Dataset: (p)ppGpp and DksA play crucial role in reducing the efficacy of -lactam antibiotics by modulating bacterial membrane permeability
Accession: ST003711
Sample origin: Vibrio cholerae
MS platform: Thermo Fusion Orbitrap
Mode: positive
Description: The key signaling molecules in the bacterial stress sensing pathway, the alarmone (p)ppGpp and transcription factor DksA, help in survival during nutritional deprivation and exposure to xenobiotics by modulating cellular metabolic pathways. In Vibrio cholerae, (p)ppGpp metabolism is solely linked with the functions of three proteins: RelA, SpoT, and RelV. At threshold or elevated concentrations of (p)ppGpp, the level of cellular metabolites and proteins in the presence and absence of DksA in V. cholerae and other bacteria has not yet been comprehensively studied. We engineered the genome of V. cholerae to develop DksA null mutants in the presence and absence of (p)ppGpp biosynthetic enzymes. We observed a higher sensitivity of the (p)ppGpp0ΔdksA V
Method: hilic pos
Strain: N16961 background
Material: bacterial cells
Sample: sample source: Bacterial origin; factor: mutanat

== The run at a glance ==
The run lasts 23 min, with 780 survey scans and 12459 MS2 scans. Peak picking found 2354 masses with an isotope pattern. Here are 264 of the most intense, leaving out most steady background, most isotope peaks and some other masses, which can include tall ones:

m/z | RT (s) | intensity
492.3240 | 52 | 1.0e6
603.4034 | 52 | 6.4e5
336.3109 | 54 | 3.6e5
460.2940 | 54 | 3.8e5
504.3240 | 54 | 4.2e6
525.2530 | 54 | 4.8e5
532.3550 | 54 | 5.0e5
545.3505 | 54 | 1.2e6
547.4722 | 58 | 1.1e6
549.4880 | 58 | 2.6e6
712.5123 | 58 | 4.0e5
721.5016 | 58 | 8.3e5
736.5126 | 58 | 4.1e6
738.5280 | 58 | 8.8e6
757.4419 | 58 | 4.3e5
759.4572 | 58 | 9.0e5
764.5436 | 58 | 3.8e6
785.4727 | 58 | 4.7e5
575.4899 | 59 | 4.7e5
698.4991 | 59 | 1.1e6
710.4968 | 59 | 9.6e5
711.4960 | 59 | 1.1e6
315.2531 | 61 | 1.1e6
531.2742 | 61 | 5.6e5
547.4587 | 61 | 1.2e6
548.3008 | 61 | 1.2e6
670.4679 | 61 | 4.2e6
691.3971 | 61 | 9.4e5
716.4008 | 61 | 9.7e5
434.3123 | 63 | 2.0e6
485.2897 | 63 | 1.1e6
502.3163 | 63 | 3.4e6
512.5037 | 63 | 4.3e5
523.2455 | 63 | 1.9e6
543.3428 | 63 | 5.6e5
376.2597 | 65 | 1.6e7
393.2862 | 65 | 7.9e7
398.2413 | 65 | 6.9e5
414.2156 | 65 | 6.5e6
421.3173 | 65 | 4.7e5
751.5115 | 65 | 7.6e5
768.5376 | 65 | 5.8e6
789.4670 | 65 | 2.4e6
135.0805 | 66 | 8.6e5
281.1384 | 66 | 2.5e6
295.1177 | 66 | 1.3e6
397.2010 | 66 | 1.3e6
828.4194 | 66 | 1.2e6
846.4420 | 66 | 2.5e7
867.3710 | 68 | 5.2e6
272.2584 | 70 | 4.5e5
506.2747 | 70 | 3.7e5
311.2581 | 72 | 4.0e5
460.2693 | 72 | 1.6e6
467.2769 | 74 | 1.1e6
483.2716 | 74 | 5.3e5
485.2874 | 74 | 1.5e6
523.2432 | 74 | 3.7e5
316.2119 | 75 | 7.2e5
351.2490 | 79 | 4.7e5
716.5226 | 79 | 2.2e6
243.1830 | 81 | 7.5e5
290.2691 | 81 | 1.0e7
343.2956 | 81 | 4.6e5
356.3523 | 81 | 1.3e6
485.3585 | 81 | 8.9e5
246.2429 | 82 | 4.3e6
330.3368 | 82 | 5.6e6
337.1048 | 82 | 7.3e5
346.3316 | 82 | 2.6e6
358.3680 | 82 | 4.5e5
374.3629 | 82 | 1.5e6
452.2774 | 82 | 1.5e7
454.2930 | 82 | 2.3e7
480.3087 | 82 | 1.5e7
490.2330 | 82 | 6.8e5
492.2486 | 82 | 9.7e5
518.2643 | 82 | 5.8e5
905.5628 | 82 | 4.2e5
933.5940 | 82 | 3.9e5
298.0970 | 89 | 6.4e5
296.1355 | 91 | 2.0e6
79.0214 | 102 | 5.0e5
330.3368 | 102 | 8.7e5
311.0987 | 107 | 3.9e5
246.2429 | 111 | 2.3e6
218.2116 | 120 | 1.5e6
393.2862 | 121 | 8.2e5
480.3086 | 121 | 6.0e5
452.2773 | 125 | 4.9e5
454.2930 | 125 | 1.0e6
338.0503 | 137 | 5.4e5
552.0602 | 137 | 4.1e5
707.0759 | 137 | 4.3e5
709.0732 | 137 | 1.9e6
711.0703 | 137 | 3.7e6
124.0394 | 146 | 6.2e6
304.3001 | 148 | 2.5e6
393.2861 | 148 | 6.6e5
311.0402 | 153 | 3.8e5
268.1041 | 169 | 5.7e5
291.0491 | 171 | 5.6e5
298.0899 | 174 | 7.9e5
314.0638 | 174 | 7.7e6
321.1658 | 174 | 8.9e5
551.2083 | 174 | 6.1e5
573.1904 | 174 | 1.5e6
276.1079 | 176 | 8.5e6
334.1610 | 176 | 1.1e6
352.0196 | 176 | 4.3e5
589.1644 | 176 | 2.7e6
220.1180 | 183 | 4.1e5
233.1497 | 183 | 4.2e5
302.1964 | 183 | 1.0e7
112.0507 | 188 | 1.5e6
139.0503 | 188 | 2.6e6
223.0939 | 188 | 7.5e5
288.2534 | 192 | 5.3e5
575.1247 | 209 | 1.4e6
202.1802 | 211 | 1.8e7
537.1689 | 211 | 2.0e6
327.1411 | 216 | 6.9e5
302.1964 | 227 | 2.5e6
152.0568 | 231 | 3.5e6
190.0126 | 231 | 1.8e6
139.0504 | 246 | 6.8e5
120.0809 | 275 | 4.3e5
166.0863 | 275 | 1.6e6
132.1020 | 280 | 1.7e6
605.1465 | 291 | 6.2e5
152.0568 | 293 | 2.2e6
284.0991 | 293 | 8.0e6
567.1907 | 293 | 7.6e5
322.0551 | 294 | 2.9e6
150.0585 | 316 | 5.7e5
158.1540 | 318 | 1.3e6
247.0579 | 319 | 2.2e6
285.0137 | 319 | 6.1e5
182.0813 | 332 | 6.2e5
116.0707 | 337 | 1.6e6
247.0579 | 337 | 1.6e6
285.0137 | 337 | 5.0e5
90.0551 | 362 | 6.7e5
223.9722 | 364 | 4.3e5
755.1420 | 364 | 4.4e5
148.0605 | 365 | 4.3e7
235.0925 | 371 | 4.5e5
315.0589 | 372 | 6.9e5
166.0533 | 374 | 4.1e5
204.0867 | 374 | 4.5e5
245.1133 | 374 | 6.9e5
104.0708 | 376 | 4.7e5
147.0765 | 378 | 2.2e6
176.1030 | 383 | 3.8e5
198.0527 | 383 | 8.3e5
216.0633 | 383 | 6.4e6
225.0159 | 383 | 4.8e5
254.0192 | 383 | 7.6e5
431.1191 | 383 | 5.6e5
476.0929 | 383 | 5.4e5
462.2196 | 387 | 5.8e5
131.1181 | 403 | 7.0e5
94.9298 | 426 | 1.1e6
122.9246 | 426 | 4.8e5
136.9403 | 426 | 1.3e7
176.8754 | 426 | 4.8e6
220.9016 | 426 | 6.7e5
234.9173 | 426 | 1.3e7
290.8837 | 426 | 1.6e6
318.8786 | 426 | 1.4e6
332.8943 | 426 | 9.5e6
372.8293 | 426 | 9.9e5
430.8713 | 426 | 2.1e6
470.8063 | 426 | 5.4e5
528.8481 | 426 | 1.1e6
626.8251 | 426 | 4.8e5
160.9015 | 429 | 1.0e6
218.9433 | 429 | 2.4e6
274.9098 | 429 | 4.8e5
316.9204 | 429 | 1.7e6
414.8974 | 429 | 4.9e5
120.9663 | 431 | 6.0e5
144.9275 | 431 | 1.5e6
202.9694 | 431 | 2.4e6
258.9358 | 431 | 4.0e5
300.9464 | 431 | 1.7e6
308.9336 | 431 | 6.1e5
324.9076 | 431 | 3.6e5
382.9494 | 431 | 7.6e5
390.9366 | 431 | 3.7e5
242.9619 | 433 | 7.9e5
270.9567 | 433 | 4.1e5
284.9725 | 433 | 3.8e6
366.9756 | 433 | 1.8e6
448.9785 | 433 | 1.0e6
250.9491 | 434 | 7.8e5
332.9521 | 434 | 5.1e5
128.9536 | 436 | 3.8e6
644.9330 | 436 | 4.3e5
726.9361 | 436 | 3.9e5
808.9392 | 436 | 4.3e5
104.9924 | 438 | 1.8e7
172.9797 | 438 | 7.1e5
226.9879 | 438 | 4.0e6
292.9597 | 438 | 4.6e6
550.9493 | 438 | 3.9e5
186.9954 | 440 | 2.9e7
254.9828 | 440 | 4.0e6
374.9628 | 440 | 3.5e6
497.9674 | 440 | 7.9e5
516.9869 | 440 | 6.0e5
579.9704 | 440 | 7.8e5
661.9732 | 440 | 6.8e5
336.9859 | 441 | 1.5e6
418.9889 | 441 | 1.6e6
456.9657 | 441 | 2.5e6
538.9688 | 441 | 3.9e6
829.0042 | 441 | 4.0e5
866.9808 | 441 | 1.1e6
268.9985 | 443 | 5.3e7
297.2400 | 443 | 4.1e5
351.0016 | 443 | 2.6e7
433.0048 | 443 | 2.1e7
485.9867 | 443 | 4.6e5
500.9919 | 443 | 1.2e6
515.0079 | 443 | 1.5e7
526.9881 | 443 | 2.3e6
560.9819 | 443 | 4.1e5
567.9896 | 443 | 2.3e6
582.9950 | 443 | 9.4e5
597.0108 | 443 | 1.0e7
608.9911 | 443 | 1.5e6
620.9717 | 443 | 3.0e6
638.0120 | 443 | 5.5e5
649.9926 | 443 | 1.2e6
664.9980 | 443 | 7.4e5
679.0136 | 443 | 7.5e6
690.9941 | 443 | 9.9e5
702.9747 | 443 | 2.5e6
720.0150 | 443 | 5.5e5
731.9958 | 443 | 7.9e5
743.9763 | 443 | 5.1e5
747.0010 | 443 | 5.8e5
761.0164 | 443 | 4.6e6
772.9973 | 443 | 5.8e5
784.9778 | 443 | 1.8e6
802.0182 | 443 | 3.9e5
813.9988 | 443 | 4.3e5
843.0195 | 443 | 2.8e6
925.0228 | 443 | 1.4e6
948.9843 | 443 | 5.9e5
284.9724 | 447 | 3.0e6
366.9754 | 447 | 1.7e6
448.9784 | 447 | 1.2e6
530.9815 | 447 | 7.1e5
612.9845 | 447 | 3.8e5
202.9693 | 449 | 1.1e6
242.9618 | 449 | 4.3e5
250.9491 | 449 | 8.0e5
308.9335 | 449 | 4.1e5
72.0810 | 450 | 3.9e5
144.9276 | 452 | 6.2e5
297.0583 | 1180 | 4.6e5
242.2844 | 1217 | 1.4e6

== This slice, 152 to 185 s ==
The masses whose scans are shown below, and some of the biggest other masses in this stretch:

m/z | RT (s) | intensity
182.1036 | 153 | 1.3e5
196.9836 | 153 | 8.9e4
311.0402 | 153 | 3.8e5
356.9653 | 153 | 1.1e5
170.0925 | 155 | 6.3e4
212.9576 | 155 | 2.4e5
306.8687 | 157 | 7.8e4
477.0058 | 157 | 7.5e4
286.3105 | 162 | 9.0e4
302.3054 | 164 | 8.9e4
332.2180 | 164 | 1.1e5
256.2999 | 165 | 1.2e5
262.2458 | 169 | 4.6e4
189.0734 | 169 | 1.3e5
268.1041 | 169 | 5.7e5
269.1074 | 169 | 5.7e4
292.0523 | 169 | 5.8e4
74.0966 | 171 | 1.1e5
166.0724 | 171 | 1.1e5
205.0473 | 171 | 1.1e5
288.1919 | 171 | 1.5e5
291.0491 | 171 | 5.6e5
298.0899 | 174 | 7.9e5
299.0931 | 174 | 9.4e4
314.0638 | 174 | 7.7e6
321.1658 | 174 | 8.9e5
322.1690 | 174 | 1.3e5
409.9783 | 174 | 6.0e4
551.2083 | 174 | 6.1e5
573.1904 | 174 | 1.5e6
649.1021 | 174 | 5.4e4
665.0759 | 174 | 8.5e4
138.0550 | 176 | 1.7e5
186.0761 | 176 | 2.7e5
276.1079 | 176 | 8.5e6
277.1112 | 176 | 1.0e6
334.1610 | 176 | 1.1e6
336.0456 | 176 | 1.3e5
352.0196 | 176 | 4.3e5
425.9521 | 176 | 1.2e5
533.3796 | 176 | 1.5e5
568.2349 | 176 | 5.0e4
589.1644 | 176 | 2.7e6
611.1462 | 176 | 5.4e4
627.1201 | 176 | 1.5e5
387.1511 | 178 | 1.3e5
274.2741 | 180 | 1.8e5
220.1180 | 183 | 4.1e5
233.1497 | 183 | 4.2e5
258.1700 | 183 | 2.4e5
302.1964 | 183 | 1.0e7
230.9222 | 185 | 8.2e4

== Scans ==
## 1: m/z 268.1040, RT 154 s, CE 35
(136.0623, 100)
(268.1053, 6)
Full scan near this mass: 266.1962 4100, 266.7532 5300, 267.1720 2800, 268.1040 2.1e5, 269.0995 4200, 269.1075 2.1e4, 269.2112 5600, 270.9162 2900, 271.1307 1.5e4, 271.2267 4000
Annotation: [M+H]+ of C10H13N5O4, probably Adenosine, Nc1ncnc2c1ncn2C1OC(CO)C(O)C1O. This scan alone may not settle the call. Confidence 0.73.
Fragment ions: m/z 136.0623 C5H6N5+ protonated adenine | m/z 268.1053 C10H14N5O4+ (precursor)
Possible structures for C10H13N5O4 [M+H]+ (probability): Adenosine, Nc1ncnc2c1ncn2C1OC(CO)C(O)C1O 0.73 | other 0.27

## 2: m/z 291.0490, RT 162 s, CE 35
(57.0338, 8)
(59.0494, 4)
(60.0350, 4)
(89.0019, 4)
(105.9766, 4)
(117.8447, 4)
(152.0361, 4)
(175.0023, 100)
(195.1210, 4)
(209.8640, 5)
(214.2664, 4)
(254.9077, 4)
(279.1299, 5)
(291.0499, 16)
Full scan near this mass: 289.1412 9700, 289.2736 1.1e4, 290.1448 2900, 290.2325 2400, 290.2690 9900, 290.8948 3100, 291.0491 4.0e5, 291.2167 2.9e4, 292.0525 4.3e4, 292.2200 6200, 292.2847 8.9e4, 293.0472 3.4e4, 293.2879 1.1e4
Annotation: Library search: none. Candidate ion formulas, none certain: C8H12N4O6P+ 0.63. The first would be C8H11N4O6P as [M+H]+.

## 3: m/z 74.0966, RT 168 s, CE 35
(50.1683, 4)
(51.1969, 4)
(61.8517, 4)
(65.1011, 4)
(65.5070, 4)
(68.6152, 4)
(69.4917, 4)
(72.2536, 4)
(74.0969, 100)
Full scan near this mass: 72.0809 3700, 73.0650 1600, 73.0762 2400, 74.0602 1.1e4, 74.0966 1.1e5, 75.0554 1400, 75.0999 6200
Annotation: The ion is C4H12N+. This scan alone may not settle the call.

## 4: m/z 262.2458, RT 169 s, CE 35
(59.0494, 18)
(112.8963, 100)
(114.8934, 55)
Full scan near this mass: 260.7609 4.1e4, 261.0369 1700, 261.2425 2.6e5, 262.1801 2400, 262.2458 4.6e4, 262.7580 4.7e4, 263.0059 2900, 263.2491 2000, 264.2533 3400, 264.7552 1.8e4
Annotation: The ion is C15H33O3+. The selected precursor is its M+1 isotope peak. The spectrum may be mixed.

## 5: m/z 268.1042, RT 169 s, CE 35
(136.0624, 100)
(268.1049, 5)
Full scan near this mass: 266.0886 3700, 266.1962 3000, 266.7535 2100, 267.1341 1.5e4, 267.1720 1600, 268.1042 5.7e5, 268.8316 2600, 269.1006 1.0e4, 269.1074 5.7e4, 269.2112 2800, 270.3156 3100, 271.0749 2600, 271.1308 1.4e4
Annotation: The ion is C10H14N5O4+. This scan alone may not settle the call. Confidence 0.95.
Fragment ions: m/z 136.0624 C5H6N5+ | m/z 268.1049 C10H14N5O4+ (precursor)
Possible structures for C10H13N5O4 [M+H]+ (probability): Adenosine, Nc1ncnc2c1ncn2C1OC(CO)C(O)C1O 0.31 | 2-(hydroxymethyl)-5-(2-imino-1H-purin-9-yl)oxolane-3,4-diol, N=c1nc2c(c[nH]1)ncn2C1OC(CO)C(O)C1O 0.06 | other 0.63

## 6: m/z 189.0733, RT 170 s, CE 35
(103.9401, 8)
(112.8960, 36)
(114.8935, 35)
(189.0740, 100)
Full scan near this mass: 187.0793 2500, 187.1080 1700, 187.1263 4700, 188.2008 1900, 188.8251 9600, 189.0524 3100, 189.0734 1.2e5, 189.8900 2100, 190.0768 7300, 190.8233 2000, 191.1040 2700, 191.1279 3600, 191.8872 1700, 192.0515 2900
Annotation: Best ion formula, uncertain: C6H14NaO5+. Another ion of the same compound would help confirm this.

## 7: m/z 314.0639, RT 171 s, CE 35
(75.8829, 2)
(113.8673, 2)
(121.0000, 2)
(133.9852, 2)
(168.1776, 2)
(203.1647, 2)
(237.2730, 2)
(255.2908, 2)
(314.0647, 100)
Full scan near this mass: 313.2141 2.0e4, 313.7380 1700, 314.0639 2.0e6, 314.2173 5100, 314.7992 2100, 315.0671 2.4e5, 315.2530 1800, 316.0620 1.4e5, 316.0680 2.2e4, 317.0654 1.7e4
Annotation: The ion is C11H17KNO7+. Another ion of the same compound would help confirm this.

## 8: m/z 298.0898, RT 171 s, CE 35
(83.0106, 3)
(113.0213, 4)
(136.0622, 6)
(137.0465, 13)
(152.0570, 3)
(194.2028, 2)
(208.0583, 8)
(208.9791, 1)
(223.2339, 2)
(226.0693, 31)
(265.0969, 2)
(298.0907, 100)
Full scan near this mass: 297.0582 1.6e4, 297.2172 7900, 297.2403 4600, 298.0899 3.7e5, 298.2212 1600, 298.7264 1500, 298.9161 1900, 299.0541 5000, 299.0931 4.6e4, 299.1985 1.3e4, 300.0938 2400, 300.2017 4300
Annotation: Comes out with scan 7, and the two masses fit one molecule, C11H17NO7, as [M+K]+ there and [M+Na]+ here. The ion is then C11H17NNaO7+.
Fragment ions: m/z 83.0106 C2H4NaO2+ | m/z 113.0213 C3H6NaO3+ | m/z 152.0570 C4H10NO5+ | m/z 208.0583 C8H11NNaO4+ | m/z 226.0693 C8H13NNaO5+ | m/z 298.0907 C11H17NNaO7+ (precursor)
Possible structures for C11H17NO7 [M+Na]+ (probability): CC(O)=NC1C2OCC(O2)C(O)C1OC(C)C(=O)O 0.34 | CC(=O)NC1C2COC(O2)C(O)C1OC(C)C(=O)O 0.04 | other 0.62

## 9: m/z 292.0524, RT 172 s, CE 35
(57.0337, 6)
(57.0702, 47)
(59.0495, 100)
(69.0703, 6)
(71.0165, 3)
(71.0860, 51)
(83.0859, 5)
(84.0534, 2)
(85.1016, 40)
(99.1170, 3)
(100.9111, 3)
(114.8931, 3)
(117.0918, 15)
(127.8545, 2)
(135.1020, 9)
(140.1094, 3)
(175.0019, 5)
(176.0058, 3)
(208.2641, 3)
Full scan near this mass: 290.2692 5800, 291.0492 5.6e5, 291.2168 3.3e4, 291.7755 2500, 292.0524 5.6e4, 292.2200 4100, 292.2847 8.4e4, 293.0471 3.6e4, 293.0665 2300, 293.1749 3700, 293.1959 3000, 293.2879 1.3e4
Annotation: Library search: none. Candidate ion formulas, none certain: C7H18NO7S2+ 0.09. The spectrum may be mixed.

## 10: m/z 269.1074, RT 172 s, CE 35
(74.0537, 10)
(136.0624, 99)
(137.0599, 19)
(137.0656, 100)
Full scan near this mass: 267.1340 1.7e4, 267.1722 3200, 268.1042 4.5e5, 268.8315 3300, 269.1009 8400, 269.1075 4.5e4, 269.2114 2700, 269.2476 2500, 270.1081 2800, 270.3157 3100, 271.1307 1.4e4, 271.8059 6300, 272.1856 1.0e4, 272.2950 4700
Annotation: The ion is C10H14N5O4+. The selected precursor is its M+1 isotope peak. Confidence 0.95.

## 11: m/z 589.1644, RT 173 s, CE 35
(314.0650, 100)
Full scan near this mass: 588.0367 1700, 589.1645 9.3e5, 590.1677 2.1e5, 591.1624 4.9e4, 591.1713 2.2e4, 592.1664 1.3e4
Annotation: Elutes with scan 7, and together they fit one molecule, C11H17NO7, as [M+K]+ there and [2M+K]+ here. The ion is then C22H34KN2O14+.
Fragment ions: m/z 314.0650 C11H17KNO7+

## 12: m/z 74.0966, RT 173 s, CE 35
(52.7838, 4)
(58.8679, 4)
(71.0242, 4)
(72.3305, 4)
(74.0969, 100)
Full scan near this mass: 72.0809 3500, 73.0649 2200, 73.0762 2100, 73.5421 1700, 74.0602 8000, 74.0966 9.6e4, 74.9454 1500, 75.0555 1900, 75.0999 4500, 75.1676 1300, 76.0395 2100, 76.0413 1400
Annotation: The ion is C4H12N+. This scan alone may not settle the call.

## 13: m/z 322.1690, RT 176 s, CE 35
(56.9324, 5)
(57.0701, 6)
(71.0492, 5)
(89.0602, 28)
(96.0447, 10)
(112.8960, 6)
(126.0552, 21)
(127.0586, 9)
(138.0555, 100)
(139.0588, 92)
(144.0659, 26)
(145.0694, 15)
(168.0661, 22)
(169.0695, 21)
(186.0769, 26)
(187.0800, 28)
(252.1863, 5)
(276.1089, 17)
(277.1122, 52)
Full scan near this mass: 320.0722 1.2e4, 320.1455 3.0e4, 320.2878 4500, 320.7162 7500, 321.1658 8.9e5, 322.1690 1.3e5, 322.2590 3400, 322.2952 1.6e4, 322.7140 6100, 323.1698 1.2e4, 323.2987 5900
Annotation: The ion is C13H25N2O7+. Confidence 0.97. Likely class: Organooxygen compounds. The selected precursor is its M+1 isotope peak.

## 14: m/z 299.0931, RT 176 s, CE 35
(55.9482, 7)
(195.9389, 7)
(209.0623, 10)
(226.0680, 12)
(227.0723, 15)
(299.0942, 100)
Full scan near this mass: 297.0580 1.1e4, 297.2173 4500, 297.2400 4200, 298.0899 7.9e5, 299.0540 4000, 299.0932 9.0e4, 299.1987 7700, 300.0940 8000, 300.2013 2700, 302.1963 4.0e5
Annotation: Best ion formula, uncertain: C11H17NNaO7+. The selected precursor is its M+1 isotope peak.

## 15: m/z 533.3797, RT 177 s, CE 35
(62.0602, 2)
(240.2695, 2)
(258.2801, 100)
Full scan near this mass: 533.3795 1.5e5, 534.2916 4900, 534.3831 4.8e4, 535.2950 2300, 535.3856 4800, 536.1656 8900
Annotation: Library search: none. Candidate ion formulas, none certain: C27H53N2O8+ 0.87.

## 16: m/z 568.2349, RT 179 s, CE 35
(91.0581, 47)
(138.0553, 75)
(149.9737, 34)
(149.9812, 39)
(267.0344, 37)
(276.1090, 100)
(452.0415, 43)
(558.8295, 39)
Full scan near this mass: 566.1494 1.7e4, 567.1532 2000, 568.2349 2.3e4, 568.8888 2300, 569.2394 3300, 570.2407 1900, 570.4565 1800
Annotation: The ion is C22H38N3O14+. Confidence 0.91. Likely class: Organooxygen compounds. This scan alone may not settle the call.
Fragment ions: m/z 138.0553 C7H8NO2+ | m/z 267.0344 C6H9N3O9+• | m/z 276.1090 C11H18NO7+

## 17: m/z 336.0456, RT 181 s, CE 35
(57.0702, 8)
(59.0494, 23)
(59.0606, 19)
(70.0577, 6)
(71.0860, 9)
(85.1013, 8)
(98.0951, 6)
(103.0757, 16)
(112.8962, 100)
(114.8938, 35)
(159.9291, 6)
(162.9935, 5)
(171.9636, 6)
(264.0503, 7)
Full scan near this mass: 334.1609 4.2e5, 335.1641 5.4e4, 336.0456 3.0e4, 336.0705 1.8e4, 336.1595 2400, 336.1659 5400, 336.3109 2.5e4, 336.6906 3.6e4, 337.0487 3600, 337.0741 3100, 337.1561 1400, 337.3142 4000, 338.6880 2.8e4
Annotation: Best ion formula, uncertain: C11H16KNNaO7+. Another ion of the same compound would help confirm this. Much of the strong signal is not assigned to this ion. The spectrum may be mixed.

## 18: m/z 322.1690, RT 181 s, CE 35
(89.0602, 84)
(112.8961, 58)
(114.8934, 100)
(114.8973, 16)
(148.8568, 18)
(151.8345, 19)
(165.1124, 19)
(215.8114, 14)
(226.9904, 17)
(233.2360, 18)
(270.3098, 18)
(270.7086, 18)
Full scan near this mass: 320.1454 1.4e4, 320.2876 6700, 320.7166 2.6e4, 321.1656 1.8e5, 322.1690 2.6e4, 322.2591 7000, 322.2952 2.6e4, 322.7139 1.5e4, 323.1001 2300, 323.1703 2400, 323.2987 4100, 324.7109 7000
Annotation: The ion is C13H25N2O7+. The selected precursor is its M+1 isotope peak. The spectrum may be mixed.

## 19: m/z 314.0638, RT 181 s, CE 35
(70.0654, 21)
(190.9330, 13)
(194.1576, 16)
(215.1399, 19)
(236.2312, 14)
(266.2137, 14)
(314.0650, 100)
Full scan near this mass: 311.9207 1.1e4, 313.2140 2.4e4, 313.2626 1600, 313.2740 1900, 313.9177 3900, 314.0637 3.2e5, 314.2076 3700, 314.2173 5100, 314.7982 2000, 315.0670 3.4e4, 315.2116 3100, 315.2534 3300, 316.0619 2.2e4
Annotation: The ion is C11H17KNO7+. Another ion of the same compound would help confirm this.

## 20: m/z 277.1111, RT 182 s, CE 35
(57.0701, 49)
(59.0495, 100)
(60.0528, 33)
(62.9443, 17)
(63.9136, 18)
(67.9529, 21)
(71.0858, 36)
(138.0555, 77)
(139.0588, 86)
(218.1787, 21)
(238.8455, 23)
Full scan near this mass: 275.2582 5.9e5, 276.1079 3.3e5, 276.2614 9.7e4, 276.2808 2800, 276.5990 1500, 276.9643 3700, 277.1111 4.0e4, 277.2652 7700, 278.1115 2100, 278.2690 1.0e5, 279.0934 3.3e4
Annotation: The ion is C11H18NO7+. Confidence 0.98. Likely class: Organooxygen compounds. The selected precursor is its M+1 isotope peak.

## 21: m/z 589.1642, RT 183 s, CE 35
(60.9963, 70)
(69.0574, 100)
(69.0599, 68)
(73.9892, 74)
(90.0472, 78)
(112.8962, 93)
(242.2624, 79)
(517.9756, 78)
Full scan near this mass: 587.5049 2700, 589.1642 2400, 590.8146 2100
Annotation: This mass peaks at the same time as that of scan 7, and the two masses fit one molecule, C11H17NO7, as [M+K]+ there and [2M+K]+ here. The ion is then C22H34KN2O14+.

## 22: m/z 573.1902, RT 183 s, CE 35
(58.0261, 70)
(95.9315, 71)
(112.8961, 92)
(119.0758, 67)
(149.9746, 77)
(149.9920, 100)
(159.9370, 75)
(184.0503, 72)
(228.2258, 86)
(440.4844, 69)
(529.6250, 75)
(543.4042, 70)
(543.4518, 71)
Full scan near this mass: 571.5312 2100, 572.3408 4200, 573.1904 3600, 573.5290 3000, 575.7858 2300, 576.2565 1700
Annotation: This mass peaks at the same time as that of scan 7, and together they fit one molecule, C11H17NO7, as [M+K]+ there and [2M+Na]+ here. That would make the ion C22H34N2NaO14+.

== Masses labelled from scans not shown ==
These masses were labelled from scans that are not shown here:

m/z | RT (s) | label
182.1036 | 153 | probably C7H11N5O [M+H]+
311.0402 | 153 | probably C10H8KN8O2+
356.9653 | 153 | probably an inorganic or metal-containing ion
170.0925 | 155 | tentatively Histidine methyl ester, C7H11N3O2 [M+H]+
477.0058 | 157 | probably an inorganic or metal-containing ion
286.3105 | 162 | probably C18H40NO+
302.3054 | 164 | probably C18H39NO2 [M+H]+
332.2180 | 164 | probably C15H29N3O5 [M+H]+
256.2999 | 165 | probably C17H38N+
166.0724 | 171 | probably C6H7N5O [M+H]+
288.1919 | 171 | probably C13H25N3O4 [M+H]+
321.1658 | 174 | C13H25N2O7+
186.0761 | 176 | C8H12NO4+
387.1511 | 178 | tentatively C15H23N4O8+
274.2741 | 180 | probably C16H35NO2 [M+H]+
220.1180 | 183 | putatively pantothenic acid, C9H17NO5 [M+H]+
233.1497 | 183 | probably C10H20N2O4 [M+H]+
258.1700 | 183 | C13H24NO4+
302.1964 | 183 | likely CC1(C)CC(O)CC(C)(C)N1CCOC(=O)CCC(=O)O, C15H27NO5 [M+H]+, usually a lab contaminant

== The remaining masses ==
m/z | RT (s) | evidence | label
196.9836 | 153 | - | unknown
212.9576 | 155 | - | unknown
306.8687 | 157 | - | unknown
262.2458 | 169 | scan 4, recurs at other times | perhaps an isotope peak of C15H33O3+ (perhaps background, or a peak's tail)
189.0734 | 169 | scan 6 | tentatively C6H14NaO5+
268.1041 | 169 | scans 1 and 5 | likely Adenosine, C10H13N5O4 [M+H]+
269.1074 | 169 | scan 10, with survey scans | probably an isotope peak of 268.1041
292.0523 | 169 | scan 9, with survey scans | probably an isotope peak of 291.0491
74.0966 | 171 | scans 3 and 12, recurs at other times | probably C4H12N+ (perhaps background, or a peak's tail)
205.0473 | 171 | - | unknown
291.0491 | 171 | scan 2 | unknown
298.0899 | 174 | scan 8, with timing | probably [M+Na]+ of the molecule that gives 314.0638 (C11H17NO7)
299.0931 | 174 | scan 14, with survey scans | probably an isotope peak of 298.0899
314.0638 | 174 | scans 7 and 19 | probably C11H17KNO7+, which with 276.1079, 298.0899, 551.2083, 573.1904 and 589.1644 fits [M+K]+ of C11H17NO7
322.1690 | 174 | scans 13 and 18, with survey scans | probably an isotope peak of 321.1658
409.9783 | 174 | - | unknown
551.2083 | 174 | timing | probably [2M+H]+ of the molecule that gives 314.0638 (C11H17NO7)
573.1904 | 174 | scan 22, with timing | probably [2M+Na]+ of the molecule that gives 314.0638 (C11H17NO7)
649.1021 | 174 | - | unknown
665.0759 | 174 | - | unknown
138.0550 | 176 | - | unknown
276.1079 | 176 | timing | probably [M+H]+ of the molecule that gives 314.0638 (C11H17NO7)
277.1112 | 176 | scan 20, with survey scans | probably an isotope peak of 276.1079
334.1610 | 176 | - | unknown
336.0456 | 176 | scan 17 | tentatively C11H16KNNaO7+ (the spectrum may be mixed)
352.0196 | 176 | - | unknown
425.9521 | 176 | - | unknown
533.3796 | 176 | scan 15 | unknown
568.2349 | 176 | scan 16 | probably C22H38N3O14+
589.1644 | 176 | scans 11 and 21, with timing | probably [2M+K]+ of the molecule that gives 314.0638 (C11H17NO7)
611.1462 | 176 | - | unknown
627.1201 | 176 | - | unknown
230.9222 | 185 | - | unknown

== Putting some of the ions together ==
- At 174 s, 6 masses probably come from one molecule, C11H17NO7: 314.0638 [M+K]+, 276.1079 [M+H]+, 298.0899 [M+Na]+, 551.2083 [2M+H]+, 573.1904 [2M+Na]+ and 589.1644 [2M+K]+.